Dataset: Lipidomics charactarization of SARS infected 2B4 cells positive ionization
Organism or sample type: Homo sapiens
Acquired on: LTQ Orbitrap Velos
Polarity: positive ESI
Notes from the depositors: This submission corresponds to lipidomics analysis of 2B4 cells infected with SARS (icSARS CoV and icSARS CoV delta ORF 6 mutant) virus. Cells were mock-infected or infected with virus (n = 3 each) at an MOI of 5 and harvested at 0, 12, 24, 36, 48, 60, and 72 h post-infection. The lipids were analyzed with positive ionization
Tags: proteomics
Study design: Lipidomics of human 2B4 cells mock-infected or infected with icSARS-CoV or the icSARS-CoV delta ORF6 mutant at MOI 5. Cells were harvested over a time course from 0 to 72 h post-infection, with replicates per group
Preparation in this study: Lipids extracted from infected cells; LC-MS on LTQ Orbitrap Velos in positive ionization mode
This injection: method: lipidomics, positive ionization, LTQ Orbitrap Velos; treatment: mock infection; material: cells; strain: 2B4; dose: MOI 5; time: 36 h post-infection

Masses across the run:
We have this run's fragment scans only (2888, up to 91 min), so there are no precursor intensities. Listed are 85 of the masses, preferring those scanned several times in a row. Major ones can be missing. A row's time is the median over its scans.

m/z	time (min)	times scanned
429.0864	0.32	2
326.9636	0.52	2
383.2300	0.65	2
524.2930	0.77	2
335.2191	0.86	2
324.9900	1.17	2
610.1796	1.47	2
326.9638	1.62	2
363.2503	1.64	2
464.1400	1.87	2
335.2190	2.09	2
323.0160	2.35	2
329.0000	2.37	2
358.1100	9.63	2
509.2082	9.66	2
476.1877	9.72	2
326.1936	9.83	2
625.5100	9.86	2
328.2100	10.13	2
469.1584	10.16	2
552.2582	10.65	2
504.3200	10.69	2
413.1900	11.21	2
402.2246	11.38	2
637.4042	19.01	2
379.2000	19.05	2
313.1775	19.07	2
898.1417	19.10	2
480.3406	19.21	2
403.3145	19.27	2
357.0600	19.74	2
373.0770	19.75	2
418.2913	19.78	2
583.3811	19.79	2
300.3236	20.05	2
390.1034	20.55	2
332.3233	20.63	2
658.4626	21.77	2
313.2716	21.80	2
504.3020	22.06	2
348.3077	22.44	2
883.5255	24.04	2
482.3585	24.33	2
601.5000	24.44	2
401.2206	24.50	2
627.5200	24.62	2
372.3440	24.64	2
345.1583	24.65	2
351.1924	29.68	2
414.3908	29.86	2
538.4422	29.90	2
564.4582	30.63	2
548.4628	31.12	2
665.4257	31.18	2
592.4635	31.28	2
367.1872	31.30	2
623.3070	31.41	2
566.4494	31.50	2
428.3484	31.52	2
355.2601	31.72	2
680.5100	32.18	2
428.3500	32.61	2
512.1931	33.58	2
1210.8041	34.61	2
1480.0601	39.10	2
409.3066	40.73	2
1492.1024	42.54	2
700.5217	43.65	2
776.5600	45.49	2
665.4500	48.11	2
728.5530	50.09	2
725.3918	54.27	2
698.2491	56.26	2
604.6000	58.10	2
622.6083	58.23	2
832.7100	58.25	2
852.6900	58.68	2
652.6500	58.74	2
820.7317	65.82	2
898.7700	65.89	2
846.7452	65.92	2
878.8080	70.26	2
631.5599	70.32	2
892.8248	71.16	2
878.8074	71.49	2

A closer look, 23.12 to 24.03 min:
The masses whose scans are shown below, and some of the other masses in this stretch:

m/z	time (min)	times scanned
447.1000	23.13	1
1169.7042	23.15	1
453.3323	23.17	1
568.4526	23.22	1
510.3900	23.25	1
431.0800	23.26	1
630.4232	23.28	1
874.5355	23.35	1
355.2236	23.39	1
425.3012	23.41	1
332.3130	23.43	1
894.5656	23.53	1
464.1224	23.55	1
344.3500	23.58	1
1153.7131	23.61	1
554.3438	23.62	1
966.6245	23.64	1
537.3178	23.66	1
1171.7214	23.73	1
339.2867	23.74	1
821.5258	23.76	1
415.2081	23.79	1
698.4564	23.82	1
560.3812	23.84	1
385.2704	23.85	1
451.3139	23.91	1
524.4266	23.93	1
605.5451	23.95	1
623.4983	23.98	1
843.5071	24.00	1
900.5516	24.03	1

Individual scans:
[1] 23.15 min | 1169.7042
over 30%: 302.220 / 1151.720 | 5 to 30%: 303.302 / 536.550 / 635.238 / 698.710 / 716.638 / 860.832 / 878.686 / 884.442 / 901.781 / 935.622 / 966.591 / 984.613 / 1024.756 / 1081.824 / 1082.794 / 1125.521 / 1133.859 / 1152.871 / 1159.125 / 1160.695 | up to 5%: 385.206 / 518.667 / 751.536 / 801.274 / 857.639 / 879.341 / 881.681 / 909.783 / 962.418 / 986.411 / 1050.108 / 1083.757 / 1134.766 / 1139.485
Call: Tentative composition C54H97N12O16+. Much of the strong signal is not assigned to this ion.

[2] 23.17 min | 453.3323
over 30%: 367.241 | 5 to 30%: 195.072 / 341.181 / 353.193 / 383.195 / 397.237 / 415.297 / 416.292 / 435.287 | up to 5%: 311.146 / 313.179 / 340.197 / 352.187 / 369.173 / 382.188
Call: Tentative composition C30H45O3+. A better scan would help confirm this. Much of the strong signal is not assigned to this ion.

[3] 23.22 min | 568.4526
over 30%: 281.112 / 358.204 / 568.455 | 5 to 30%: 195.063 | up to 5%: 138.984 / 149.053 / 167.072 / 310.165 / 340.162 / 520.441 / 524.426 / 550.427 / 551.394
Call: Tentative composition C33H62NO6+. A better scan would help confirm this. Much of the strong signal is not assigned to this ion.

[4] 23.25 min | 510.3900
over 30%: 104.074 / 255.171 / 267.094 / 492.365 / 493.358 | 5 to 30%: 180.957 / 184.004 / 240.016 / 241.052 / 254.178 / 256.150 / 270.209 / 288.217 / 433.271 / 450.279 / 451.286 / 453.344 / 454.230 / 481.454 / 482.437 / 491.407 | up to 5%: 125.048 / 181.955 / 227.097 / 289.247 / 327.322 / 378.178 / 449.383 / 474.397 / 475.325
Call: Tentative composition C33H52NO3+. A better scan would help confirm this.

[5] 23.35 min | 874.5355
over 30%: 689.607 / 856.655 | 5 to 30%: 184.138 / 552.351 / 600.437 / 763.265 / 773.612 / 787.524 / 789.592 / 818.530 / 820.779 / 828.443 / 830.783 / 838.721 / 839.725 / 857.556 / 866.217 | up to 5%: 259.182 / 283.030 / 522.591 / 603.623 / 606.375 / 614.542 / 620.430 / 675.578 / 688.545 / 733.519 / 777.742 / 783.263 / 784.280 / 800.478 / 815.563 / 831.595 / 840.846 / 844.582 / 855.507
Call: Tentative composition C45H81NO13P+. Another ion of the same compound would help confirm this. Much of the strong signal is not assigned to this ion.

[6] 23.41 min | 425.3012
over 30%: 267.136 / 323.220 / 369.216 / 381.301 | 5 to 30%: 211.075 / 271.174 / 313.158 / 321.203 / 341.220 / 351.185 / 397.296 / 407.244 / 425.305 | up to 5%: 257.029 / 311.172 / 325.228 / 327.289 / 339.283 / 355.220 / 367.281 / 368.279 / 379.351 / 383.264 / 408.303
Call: The ion is C28H41O3+. A better scan would help confirm this. Much of the strong signal is not assigned to this ion.

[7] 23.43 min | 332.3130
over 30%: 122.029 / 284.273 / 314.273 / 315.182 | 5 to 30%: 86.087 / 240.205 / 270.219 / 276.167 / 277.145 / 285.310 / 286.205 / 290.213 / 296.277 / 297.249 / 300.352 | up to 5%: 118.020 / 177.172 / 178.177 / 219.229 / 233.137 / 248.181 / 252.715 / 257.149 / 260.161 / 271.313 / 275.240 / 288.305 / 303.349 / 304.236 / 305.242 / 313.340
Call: Tentative composition C19H42NO3+. A better scan would help confirm this.

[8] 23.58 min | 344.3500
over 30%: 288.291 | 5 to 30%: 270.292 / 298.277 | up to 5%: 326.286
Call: Tentative composition C21H46NO2+.

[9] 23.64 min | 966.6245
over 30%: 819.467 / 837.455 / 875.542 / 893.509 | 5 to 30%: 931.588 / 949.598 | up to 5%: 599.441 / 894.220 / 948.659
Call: Mass differences fit NH3 to 949.598, H2O + NH3 to 931.588.

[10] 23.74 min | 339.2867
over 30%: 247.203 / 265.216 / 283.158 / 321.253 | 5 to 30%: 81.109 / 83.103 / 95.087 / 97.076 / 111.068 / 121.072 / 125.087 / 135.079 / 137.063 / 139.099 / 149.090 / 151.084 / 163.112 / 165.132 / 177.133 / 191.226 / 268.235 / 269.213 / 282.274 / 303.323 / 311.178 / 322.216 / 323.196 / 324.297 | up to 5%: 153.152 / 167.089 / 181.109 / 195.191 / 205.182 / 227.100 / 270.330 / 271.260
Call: The ion is C21H39O3+. A better scan would help confirm this.

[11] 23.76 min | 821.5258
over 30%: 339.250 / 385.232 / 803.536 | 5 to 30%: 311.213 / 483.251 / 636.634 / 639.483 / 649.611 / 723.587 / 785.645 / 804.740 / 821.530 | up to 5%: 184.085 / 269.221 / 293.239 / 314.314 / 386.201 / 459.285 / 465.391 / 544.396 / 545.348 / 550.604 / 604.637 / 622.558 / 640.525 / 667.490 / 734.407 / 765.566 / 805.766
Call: Likely formula C46H77O10P ([M+H]+, ion C46H78O10P+). Class: Glycerophospholipids. A better scan would help confirm this.
Peaks: 339.250: C20H35O4+; 385.232: C17H38O7P+; 821.530: C46H78O10P+ precursor

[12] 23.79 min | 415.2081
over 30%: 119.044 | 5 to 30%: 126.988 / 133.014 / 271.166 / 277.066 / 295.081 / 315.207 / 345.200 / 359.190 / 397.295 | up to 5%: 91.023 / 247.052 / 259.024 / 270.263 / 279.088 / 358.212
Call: Tentative composition C24H31O6+. A better scan would help confirm this. Much of the strong signal is not assigned to this ion.

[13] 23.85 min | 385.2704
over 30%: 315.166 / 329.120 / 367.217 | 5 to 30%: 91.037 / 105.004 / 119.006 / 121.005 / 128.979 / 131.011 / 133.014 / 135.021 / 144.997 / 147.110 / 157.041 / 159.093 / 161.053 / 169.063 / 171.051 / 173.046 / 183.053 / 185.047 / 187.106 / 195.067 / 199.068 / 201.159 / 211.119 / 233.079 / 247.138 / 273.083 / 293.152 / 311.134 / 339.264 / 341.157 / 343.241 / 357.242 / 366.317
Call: The ion is C25H37O3+. A better scan would help confirm this. Much of the strong signal is not assigned to this ion.

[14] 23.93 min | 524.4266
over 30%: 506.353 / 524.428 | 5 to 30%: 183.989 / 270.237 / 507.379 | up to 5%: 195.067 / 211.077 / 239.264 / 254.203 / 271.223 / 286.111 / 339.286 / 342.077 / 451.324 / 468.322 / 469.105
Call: Tentative composition C31H58NO5+. A better scan would help confirm this.

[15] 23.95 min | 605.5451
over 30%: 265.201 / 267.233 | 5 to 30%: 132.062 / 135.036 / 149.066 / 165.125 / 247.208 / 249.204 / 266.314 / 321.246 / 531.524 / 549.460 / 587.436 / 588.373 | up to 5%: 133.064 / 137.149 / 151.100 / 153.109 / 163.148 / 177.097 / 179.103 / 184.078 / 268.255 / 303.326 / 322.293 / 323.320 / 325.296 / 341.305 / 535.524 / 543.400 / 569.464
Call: The ion is C39H73O4+. A better scan would help confirm this.

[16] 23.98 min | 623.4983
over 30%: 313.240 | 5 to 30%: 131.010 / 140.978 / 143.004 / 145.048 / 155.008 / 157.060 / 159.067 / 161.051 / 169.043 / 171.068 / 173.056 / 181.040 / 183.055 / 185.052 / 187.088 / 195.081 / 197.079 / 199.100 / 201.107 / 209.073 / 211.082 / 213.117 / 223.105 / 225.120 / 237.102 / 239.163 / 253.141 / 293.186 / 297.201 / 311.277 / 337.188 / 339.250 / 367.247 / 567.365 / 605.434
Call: The ion is C41H67O4+. A better scan would help confirm this.

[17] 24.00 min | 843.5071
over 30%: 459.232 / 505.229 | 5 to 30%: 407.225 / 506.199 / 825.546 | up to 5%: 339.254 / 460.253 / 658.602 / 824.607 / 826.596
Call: Tentative composition C46H77NaO10P+.
Peaks: 505.229: C25H39NaO7P+

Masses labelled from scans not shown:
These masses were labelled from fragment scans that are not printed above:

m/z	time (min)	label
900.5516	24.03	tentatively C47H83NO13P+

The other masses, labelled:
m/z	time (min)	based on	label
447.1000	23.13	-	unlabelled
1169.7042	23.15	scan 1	tentatively C54H97N12O16+ (the spectrum may be mixed)
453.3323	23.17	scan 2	tentatively C30H45O3+ (the spectrum may be mixed)
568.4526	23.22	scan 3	tentatively C33H62NO6+ (the spectrum may be mixed)
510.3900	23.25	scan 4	tentatively C33H52NO3+
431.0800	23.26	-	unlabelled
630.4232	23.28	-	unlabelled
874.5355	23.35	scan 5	tentatively C45H81NO13P+ (the spectrum may be mixed)
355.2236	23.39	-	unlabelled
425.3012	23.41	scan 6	probably C28H41O3+ (the spectrum may be mixed)
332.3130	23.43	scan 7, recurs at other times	tentatively C19H42NO3+ (perhaps background, or a peak's tail)
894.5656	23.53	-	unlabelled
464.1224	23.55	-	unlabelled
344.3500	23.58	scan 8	tentatively C21H46NO2+
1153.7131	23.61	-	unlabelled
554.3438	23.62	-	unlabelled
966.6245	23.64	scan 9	unlabelled
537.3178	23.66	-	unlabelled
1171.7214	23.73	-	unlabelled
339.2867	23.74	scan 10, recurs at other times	probably C21H39O3+ (perhaps background, or a peak's tail)
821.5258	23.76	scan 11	probably C46H77O10P [M+H]+
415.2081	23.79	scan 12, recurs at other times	tentatively C24H31O6+ (the spectrum may be mixed) (perhaps background, or a peak's tail)
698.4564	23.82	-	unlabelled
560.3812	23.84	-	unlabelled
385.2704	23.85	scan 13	probably C25H37O3+ (the spectrum may be mixed)
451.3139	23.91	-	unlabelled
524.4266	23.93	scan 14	tentatively C31H58NO5+
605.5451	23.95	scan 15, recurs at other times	probably C39H73O4+ (perhaps background, or a peak's tail)
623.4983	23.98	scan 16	probably C41H67O4+
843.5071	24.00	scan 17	tentatively C46H77NaO10P+